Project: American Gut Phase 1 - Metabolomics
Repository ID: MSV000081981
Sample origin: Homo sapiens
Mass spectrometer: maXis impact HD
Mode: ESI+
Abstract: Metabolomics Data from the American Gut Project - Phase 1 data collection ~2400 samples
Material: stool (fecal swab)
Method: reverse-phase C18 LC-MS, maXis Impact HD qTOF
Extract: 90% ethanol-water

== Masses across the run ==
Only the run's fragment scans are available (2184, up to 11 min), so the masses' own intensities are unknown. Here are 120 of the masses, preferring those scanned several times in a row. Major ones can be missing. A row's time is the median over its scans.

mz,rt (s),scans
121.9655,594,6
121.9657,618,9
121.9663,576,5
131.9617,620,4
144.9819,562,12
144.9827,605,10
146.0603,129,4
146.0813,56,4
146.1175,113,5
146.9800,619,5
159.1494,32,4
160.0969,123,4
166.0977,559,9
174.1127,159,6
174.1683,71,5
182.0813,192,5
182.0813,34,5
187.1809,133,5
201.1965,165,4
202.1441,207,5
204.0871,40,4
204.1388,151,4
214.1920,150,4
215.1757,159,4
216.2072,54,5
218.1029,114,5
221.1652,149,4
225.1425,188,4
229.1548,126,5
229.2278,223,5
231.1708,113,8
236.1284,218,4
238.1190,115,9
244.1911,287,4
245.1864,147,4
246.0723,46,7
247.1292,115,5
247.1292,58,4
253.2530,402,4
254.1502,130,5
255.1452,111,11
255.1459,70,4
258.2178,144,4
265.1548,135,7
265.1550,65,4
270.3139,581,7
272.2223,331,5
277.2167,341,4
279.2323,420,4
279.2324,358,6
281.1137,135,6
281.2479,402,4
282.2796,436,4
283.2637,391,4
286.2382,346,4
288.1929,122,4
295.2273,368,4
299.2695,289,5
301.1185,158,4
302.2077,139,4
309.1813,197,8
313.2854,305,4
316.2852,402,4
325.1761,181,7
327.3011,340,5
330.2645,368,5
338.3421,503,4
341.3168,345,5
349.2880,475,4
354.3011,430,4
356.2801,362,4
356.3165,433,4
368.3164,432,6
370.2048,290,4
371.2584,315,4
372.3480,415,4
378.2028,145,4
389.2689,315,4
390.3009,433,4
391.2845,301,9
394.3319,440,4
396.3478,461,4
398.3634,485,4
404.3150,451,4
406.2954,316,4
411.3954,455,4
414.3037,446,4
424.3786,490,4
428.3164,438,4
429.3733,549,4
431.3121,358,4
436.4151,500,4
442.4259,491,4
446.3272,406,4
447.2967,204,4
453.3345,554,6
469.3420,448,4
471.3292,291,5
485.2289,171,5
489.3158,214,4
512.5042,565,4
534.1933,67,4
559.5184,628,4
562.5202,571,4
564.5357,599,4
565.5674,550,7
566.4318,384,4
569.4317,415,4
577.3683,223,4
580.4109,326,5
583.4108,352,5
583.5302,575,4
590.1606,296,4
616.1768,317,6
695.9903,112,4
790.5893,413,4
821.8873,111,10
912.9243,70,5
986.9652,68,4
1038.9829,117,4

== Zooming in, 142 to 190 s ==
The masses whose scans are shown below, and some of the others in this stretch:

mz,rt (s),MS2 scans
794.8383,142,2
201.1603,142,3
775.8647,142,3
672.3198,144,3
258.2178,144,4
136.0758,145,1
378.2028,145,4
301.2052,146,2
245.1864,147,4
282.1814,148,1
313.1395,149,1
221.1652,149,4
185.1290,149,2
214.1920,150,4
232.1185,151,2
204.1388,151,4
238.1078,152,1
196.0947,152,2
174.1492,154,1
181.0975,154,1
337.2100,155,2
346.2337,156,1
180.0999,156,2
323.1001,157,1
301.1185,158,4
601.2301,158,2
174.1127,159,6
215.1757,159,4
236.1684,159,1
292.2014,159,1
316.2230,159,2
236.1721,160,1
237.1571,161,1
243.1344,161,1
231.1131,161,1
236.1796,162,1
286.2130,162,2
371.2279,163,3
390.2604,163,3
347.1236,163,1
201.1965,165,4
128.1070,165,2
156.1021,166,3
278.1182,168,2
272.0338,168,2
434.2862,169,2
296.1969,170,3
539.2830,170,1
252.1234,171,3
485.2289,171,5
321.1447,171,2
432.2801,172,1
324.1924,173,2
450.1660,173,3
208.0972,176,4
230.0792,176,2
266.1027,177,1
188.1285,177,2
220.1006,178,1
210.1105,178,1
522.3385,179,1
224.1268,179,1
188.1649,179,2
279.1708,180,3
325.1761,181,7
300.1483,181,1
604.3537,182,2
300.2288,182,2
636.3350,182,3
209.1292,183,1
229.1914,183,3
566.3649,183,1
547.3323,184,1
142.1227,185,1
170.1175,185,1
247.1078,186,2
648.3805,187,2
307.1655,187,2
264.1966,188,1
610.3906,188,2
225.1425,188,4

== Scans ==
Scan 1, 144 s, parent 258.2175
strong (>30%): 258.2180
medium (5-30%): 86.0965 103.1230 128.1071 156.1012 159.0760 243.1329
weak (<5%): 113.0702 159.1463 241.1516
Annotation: Tentative composition C13H28N3O2+. Estimated probability 0.56.
Fragment ions:
258.2180 = precursor
156.1012 = C8H14NO2+
128.1071 = C7H14NO+
113.0702 = C5H9N2O+
103.1230 = C5H15N2+
86.0965 = C5H12N+

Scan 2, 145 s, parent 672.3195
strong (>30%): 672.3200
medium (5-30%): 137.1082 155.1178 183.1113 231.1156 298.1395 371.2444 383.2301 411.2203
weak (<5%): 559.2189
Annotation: Low-mass fragments fit 155.1178 C8H15N2O+. No formula scored well. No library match.

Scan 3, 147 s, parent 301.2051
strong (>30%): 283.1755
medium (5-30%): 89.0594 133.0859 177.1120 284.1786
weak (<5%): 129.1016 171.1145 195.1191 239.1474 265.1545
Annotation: Low-mass fragments fit 89.0594 C4H9O2+. No formula scored well. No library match.

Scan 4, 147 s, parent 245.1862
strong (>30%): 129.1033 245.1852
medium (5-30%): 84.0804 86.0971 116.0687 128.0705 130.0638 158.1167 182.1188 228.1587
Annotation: C12H25N2O3+; most likely C12H24N2O3 as [M+H]+. No structure assigned.

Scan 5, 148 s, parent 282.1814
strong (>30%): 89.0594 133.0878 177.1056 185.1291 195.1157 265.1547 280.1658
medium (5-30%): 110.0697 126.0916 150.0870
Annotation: Tentative composition C14H24N3O3+. Estimated probability 0.84.
Fragment ions:
265.1547 = C14H21N2O3+
185.1291 = C9H17N2O2+
150.0870 = C4H12N3O3+
126.0916 = C7H12NO+

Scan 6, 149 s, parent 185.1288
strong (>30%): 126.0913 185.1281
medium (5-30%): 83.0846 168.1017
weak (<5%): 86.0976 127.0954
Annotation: C9H17N2O2+; most likely C9H16N2O2 as [M+H]+. No structure assigned. Estimated probability 0.75.
Fragment ions:
185.1281 = precursor
168.1017 = C9H14NO2+
126.0913 = C7H12NO+
83.0846 = C6H11+

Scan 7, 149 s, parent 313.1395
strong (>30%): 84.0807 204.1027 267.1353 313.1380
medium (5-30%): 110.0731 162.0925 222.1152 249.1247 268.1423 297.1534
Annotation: Tentative composition C14H21N2O6+. Another ion of the same compound would help confirm this.

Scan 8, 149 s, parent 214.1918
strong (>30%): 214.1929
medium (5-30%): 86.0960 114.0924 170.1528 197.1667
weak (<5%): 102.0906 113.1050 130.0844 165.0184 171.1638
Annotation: Low-mass fragments fit 86.0960 C5H12N+. No formula scored well. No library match.

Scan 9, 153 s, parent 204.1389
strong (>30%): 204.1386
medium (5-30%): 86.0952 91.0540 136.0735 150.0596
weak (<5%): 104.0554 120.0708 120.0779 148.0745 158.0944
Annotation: Tentative composition C13H18NO+. A better scan would help confirm this.

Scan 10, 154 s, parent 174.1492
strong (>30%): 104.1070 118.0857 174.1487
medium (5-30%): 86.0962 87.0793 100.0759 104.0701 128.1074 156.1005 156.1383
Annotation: [M+H]+ of C9H19NO2; best candidate, uncertain: N-(5-hydroxypentyl)butanamide, CCCC(=O)NCCCCCO. Estimated probability 0.61.
Chance of each structure for C9H19NO2 [M+H]+:
N-(5-hydroxypentyl)butanamide, CCCC(=O)NCCCCCO, p=0.61
N-(5-hydroxypentyl)-2-methylpropanamide, CC(C)C(=O)NCCCCCO, p=0.08
not listed, p=0.31
Fragment ions:
174.1487 = precursor
156.1383 = C9H18NO+
128.1074 = C7H14NO+
118.0857 = C5H12NO2+
104.1070 = C5H14NO+
104.0701 = C4H10NO2+
100.0759 = C5H10NO+
86.0962 = C5H12N+

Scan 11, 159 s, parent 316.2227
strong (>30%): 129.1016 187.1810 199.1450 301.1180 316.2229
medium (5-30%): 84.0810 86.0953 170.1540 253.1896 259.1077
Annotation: Low-mass fragments fit 170.1540 C10H20NO+, 84.0810 C5H10N+. No formula scored well. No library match.

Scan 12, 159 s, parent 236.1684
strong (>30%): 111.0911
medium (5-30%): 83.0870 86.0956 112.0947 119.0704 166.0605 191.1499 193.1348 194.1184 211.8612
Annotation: No formula scored well. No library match.

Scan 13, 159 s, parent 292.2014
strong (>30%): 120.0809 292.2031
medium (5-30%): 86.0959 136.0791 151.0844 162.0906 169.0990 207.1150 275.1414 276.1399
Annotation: Low-mass fragments fit 120.0809 C8H10N+, 86.0959 C5H12N+. No formula scored well. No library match.

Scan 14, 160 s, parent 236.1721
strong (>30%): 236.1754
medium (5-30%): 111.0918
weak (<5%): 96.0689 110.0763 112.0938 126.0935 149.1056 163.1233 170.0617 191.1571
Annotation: Low-mass fragments fit 111.0918 C6H11N2+. No formula scored well. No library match.

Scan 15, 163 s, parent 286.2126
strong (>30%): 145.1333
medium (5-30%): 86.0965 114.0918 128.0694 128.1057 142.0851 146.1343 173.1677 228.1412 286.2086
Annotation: Tentative composition C14H28N3O3+. Estimated probability 0.56.
Fragment ions:
145.1333 = C7H17N2O+
114.0918 = C6H12NO+
86.0965 = C5H12N+

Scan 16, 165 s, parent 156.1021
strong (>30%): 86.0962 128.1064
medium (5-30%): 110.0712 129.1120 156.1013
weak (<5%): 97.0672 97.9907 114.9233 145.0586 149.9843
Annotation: Composition C8H14NO2+; not identified further. Another ion of the same compound would help confirm this. Estimated probability 0.98.
Fragment ions:
156.1013 = precursor
128.1064 = C7H14NO+
86.0962 = C5H12N+

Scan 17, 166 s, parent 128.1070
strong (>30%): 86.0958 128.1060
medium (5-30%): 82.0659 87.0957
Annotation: C7H14NO+; most likely C7H13NO as [M+H]+. No structure assigned. Estimated probability 0.97.
Chance of each structure for C7H13NO [M+H]+:
1-acetylpiperidine, CC(=O)N1CCCCC1, p=0.19
not listed, p=0.81
Fragment ions:
128.1060 = precursor
86.0958 = C5H12N+
82.0659 = C5H8N+

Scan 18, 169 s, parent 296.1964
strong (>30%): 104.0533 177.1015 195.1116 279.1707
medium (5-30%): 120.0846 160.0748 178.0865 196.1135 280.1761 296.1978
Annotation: Tentative composition C15H26N3O3+. A better scan would help confirm this. Estimated probability 0.83.
Fragment ions:
296.1978 = precursor
279.1707 = C15H23N2O3+
178.0865 = C10H12NO2+
177.1015 = C10H13N2O+
160.0748 = C10H10NO+

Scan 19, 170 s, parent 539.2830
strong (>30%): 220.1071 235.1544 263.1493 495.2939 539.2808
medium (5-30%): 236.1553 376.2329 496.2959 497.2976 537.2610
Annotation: Neutral losses: CO2 to 495.2939. No formula scored well. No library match.

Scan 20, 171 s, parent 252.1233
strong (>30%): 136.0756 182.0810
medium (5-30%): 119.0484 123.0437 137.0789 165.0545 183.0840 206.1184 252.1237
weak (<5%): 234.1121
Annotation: C13H17NO4, seen as [M+H]+. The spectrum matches Tyr-C4:0, CCCC(=O)NC(Cc1ccc(O)cc1)C(=O)O (MSI level 2).
Fragment ions:
252.1237 = precursor
206.1184 = C12H16NO2+
182.0810 = C9H12NO3+
165.0545 = C9H9O3+
136.0756 = C8H10NO+ tyrosine immonium
123.0437 = C7H7O2+
119.0484 = C8H7O+

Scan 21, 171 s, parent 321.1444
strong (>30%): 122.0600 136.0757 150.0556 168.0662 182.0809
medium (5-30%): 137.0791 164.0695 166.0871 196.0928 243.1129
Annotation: Tentative composition C16H21N2O5+. The call may need more than this one scan. Estimated probability 0.65.
Fragment ions:
243.1129 = C14H15N2O2+
182.0809 = C9H12NO3+
168.0662 = C8H10NO3+
166.0871 = C9H12NO2+
150.0556 = C8H8NO2+
136.0757 = C8H10NO+
122.0600 = C7H8NO+

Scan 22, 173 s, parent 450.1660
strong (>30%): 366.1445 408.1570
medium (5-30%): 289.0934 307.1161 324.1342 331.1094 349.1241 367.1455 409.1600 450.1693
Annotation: C24H24N3O6+; most likely C24H23N3O6 as [M+H]+. No structure assigned.

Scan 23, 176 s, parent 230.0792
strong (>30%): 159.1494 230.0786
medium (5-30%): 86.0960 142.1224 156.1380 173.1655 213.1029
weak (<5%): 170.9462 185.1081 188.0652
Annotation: Composition C11H13NNaO3+; not identified further. Another ion of the same compound would help confirm this.

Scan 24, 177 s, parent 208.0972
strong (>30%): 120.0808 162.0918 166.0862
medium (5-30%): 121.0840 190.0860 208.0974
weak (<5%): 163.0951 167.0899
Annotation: N-acetylphenylalanine, C11H13NO3, [M+H]+, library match (level 2). SMILES CC(=O)NC(Cc1ccccc1)C(=O)O.
Fragment ions:
208.0974 = precursor
190.0860 = C11H12NO2+
166.0862 = C9H12NO2+
162.0918 = C10H12NO+
120.0808 = C8H10N+ phenylalanine immonium

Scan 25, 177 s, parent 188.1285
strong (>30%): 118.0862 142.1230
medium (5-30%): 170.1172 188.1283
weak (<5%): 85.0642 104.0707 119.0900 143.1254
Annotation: C9H18NO3+; most likely C9H17NO3 as [M+H]+. No structure assigned. Estimated probability 0.99. Likely class: Carboxylic acids and derivatives.
Fragment ions:
188.1283 = precursor
170.1172 = C9H16NO2+
142.1230 = C8H16NO+
118.0862 = C5H12NO2+

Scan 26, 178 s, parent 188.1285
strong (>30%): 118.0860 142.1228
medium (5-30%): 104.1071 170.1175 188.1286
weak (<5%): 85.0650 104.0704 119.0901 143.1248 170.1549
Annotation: C9H18NO3+; most likely C9H17NO3 as [M+H]+. No structure assigned. Estimated probability 0.99. Likely class: Carboxylic acids and derivatives.
Fragment ions:
188.1286 = precursor
170.1175 = C9H16NO2+
142.1228 = C8H16NO+
118.0860 = C5H12NO2+
104.1071 = C5H14NO+
104.0704 = C4H10NO2+

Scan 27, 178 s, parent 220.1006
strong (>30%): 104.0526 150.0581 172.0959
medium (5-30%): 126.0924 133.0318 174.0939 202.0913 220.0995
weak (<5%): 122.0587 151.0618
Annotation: [M+H]+ of Met-C4:0 (C9H17NO3S); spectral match. CCCC(=O)NC(CCSC)C(=O)O.
Fragment ions:
220.0995 = precursor
174.0939 = C8H16NOS+
172.0959 = C8H14NO3+
150.0581 = C5H12NO2S+
133.0318 = C5H9O2S+
104.0526 = C4H10NS+

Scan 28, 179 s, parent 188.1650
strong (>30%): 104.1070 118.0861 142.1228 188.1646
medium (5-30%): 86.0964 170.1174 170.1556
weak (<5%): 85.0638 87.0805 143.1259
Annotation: C10H22NO2+; most likely C10H21NO2 as [M+H]+. No structure assigned. Estimated probability 0.78.
Chance of each structure for C10H21NO2 [M+H]+:
N-(5-hydroxypentyl)pentanamide, CCCCC(=O)NCCCCCO, p=0.13
N-(5-hydroxypentyl)-3-methylbutanamide, CC(C)CC(=O)NCCCCCO, p=0.03
CC(C)CC(=O)OCCCCCN (in silico), p=0.03
not listed, p=0.81
Fragment ions:
188.1646 = precursor
142.1228 = C8H16NO+
118.0861 = C5H12NO2+
104.1070 = C5H14NO+
86.0964 = C5H12N+
85.0638 = C5H9O+

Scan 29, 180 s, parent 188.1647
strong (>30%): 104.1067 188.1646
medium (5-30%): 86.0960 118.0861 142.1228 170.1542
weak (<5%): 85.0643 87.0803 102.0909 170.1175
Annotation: C10H22NO2+; most likely C10H21NO2 as [M+H]+. No structure assigned. Estimated probability 0.78.
Chance of each structure for C10H21NO2 [M+H]+:
N-(5-hydroxypentyl)pentanamide, CCCCC(=O)NCCCCCO, p=0.13
N-(5-hydroxypentyl)-3-methylbutanamide, CC(C)CC(=O)NCCCCCO, p=0.03
CC(C)CC(=O)OCCCCCN (in silico), p=0.03
not listed, p=0.81
Fragment ions:
188.1646 = precursor
170.1542 = C10H20NO+
142.1228 = C8H16NO+
118.0861 = C5H12NO2+
104.1067 = C5H14NO+
102.0909 = C5H12NO+
87.0803 = C5H11O+
86.0960 = C5H12N+
85.0643 = C5H9O+

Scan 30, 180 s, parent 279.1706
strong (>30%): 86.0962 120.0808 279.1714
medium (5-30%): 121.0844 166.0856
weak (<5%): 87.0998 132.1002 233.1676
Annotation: Neutral formula C15H22N2O3 ([M+H]+); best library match H-Phe-Leu-OH, SMILES c1cccc(CC(N)C(=O)NC(CC(C)C)C(=O)O)c1. Could also be Phenylalanylisoleucine (CCC(C)C(NC(=O)C(N)Cc1ccccc1)C(=O)O).
Fragment ions:
279.1714 = precursor
120.0808 = C8H10N+
86.0962 = C5H12N+

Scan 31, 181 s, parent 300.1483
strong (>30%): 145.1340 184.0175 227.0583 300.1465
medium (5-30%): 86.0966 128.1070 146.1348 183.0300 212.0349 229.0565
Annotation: [M+H]+ of C14H22ClN3O2; best candidate, uncertain: Metoclopramide, CCN(CC)CCNC(=O)c1cc(Cl)c(N)cc1OC. Estimated probability 0.58.
Chance of each structure for C14H22ClN3O2 [M+H]+:
Metoclopramide, CCN(CC)CCNC(=O)c1cc(Cl)c(N)cc1OC, p=0.58
not listed, p=0.42
Fragment ions:
300.1465 = precursor
227.0583 = C10H12ClN2O2+
145.1340 = C7H17N2O+
128.1070 = C7H14NO+
86.0966 = C5H12N+

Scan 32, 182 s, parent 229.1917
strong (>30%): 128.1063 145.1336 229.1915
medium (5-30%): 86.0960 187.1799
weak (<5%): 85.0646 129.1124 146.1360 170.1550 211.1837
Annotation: C12H25N2O2+; most likely C12H24N2O2 as [M+H]+. No structure assigned. Estimated probability 0.99.
Chance of each structure for C12H24N2O2 [M+H]+:
CCCCC(=O)NCCCCCNC(C)=O (in silico), p=0.16
CC(=O)NCCCCCNC(=O)CC(C)C (in silico), p=0.07
not listed, p=0.77
Fragment ions:
229.1915 = precursor
187.1799 = C10H23N2O+
145.1336 = C7H17N2O+
128.1063 = C7H14NO+
86.0960 = C5H12N+

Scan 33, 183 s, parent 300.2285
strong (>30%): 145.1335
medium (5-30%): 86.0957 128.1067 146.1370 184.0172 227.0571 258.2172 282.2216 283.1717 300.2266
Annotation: Low-mass fragments fit 145.1335 C7H17N2O+, 128.1067 C7H14NO+. Ranked ion formulas (unconfirmed): C15H30N3O3+, score 0.24. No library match.

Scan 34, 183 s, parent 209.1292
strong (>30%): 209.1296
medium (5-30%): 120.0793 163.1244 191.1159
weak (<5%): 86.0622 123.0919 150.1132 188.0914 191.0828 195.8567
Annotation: Tentative composition C11H17N2O2+. The call may need more than this one scan.

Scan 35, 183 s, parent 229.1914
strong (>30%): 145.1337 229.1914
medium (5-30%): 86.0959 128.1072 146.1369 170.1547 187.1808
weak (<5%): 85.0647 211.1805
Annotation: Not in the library, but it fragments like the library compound (CCC(=O)NCCCCCNC(C)=O) offset by +28.0313 = +C2H4. Formula C12H24N2O2, [M+H]+.
Fragment ions:
229.1914 = precursor
211.1805 = C12H23N2O+
187.1808 = C10H23N2O+
170.1547 = C10H20NO+
145.1337 = C7H17N2O+
128.1072 = C7H14NO+
86.0959 = C5H12N+
85.0647 = C5H9O+

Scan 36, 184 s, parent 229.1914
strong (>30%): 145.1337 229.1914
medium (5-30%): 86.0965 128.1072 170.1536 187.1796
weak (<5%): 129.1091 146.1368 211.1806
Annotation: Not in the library, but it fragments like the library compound (CCC(=O)NCCCCCNC(C)=O) offset by +28.0313 = +C2H4. Ion C12H25N2O2+, neutral C12H24N2O2.
Fragment ions:
229.1914 = precursor
211.1806 = C12H23N2O+
187.1796 = C10H23N2O+
170.1536 = C10H20NO+
145.1337 = C7H17N2O+
128.1072 = C7H14NO+
86.0965 = C5H12N+

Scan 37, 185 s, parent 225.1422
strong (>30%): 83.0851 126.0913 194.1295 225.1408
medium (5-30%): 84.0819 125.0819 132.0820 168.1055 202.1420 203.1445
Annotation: Low-mass fragments fit 83.0851 C6H11+. No formula scored well. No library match.

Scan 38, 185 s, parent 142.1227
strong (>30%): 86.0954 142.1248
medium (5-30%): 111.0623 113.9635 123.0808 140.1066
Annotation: Composition C8H16NO+; not identified further.

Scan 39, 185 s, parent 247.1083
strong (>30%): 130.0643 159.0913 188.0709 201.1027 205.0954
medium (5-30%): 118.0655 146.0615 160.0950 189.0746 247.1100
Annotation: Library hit: N-Acetyltryptophan; C13H14N2O3; [M+H]+; CC(=O)NC(Cc1c[nH]c2ccccc12)C(=O)O. No standard was run, so an isomer is possible.
Fragment ions:
247.1100 = precursor
201.1027 = C12H13N2O+
188.0709 = C11H10NO2+
159.0913 = C10H11N2+ tryptophan immonium
130.0643 = C9H8N+ indolylmethyl (quinolinium)
118.0655 = C8H8N+

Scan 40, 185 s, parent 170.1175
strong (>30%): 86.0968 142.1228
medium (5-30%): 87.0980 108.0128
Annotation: C9H16NO2+; most likely C9H15NO2 as [M+H]+. No structure assigned. Estimated probability 0.91.
Fragment ions:
142.1228 = C8H16NO+
86.0968 = C5H12N+

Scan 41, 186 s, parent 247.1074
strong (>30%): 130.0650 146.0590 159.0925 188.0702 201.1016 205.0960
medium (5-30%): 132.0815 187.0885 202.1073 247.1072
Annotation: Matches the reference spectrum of N-Acetyltryptophan. Formula C13H14N2O3, ion [M+H]+, structure c1cccc2[nH]cc(CC(NC(C)=O)C(=O)O)c12.
Fragment ions:
247.1072 = precursor
201.1016 = C12H13N2O+
188.0702 = C11H10NO2+
159.0925 = C10H11N2+ tryptophan immonium
132.0815 = C9H10N+
130.0650 = C9H8N+ indolylmethyl (quinolinium)

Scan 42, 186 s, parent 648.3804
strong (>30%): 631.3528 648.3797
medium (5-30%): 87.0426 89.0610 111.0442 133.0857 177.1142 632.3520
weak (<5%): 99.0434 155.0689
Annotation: C28H58NO15+; most likely C28H54O15 as [M+NH4]+. No structure assigned. Estimated probability 0.91.
Chance of each structure for C28H54O15 [M+NH4]+:
OCCOCCOCCOCCOCCOCCOC1COC2C(OCCOCCOCCOCCOCCO)COC12 (in silico), p=0.08
O=C(O)CCCCC(=O)OCCOCCOCCOCCOCCOCCOCCOCCOCCOCCOCCO, p=0.05
not listed, p=0.87
Fragment ions:
648.3797 = precursor
631.3528 = C28H55O15+
177.1142 = C11H15NO+•
133.0857 = C6H13O3+
111.0442 = C6H7O2+
99.0434 = C5H7O2+

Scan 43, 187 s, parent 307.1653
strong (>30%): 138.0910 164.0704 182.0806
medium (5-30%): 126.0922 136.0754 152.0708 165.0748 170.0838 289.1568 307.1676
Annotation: Composition C16H23N2O4+; not identified further. Estimated probability 0.99.
Fragment ions:
307.1676 = precursor
182.0806 = C9H12NO3+
164.0704 = C9H10NO2+
152.0708 = C8H10NO2+
138.0910 = C8H12NO+
136.0754 = C8H10NO+
126.0922 = C7H12NO+

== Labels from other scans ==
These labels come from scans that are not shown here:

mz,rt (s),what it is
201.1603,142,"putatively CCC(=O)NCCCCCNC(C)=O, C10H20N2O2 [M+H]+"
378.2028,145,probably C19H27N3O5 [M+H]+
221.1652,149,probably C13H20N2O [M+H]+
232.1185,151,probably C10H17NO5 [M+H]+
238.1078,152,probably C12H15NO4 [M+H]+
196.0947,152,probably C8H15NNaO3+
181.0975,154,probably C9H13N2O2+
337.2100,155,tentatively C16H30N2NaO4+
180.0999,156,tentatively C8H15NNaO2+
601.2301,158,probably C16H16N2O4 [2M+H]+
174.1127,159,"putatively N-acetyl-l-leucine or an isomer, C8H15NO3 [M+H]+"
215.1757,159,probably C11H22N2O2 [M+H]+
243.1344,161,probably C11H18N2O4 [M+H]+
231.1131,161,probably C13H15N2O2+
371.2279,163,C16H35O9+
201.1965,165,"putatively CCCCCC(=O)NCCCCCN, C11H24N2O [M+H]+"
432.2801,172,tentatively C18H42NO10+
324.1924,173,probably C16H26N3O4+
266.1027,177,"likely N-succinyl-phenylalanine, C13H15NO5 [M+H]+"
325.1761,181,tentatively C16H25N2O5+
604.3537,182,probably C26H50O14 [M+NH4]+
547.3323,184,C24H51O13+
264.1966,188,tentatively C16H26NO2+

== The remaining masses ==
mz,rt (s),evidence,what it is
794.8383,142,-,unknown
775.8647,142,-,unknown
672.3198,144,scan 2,unknown
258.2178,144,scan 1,tentatively C13H28N3O2+
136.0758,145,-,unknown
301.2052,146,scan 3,unknown
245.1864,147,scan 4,probably C12H24N2O3 [M+H]+
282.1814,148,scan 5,tentatively C14H24N3O3+
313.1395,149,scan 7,tentatively C14H21N2O6+
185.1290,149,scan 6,probably C9H16N2O2 [M+H]+
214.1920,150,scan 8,unknown
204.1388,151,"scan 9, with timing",probably [M+H-NH3]+ of the molecule that gives 221.1652 (C13H20N2O)
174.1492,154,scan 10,"tentatively N-(5-hydroxypentyl)butanamide, C9H19NO2 [M+H]+"
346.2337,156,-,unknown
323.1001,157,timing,probably [M+Na]+ of the molecule that gives 601.2301 (C16H16N2O4)
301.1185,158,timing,probably [M+H]+ of the molecule that gives 601.2301 (C16H16N2O4)
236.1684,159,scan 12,unknown
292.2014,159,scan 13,unknown
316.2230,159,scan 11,unknown
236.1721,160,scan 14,unknown
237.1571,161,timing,probably [M+Na]+ of the molecule that gives 215.1757 (C11H22N2O2)
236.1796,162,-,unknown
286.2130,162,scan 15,tentatively C14H28N3O3+
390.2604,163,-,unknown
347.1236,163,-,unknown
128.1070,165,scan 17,probably C7H13NO [M+H]+
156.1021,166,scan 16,probably C8H14NO2+
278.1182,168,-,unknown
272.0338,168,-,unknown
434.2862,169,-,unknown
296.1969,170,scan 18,tentatively C15H26N3O3+
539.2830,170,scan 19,unknown
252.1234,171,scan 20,"putatively Tyr-C4:0, C13H17NO4 [M+H]+"
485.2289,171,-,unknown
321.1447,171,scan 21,tentatively C16H21N2O5+
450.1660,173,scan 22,probably C24H23N3O6 [M+H]+
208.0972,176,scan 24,"putatively N-acetylphenylalanine, C11H13NO3 [M+H]+"
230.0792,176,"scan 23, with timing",probably [M+Na]+ of the molecule that gives 208.0972 (putatively N-acetylphenylalanine)
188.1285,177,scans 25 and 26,probably C9H17NO3 [M+H]+
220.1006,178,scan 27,"putatively Met-C4:0, C9H17NO3S [M+H]+"
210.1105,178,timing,probably [M+Na]+ of the molecule that gives 188.1285 (C9H17NO3)
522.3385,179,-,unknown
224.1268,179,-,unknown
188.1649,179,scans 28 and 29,probably C10H21NO2 [M+H]+
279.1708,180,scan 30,"putatively H-Phe-Leu-OH or an isomer, C15H22N2O3 [M+H]+"
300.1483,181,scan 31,"tentatively Metoclopramide, C14H22ClN3O2 [M+H]+"
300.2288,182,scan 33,unknown
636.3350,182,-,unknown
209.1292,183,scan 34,tentatively C11H17N2O2+
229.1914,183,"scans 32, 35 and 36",probably C12H24N2O2 [M+H]+
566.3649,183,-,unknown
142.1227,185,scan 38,probably C8H16NO+
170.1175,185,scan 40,probably C9H15NO2 [M+H]+
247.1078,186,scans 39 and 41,"putatively N-Acetyltryptophan, C13H14N2O3 [M+H]+"
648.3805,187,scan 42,probably C28H54O15 [M+NH4]+
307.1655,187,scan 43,C16H23N2O4+
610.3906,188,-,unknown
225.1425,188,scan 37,unknown

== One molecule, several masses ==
- At 149 s, 2 masses probably come from one molecule, C13H20N2O: 221.1652 [M+H]+ and 204.1388 [M+H-NH3]+.
- At 158 s, 3 masses probably come from one molecule, C16H16N2O4: 601.2301 [2M+H]+, 301.1185 [M+H]+ and 323.1001 [M+Na]+.
- At 159 s, 2 masses probably come from one molecule, C11H22N2O2: 215.1757 [M+H]+ and 237.1571 [M+Na]+.
- At 176 s, 2 masses probably come from one molecule, putatively N-acetylphenylalanine (C11H13NO3): 208.0972 [M+H]+ and 230.0792 [M+Na]+.
- At 177 s, 2 masses probably come from one molecule, C9H17NO3: 188.1285 [M+H]+ and 210.1105 [M+Na]+.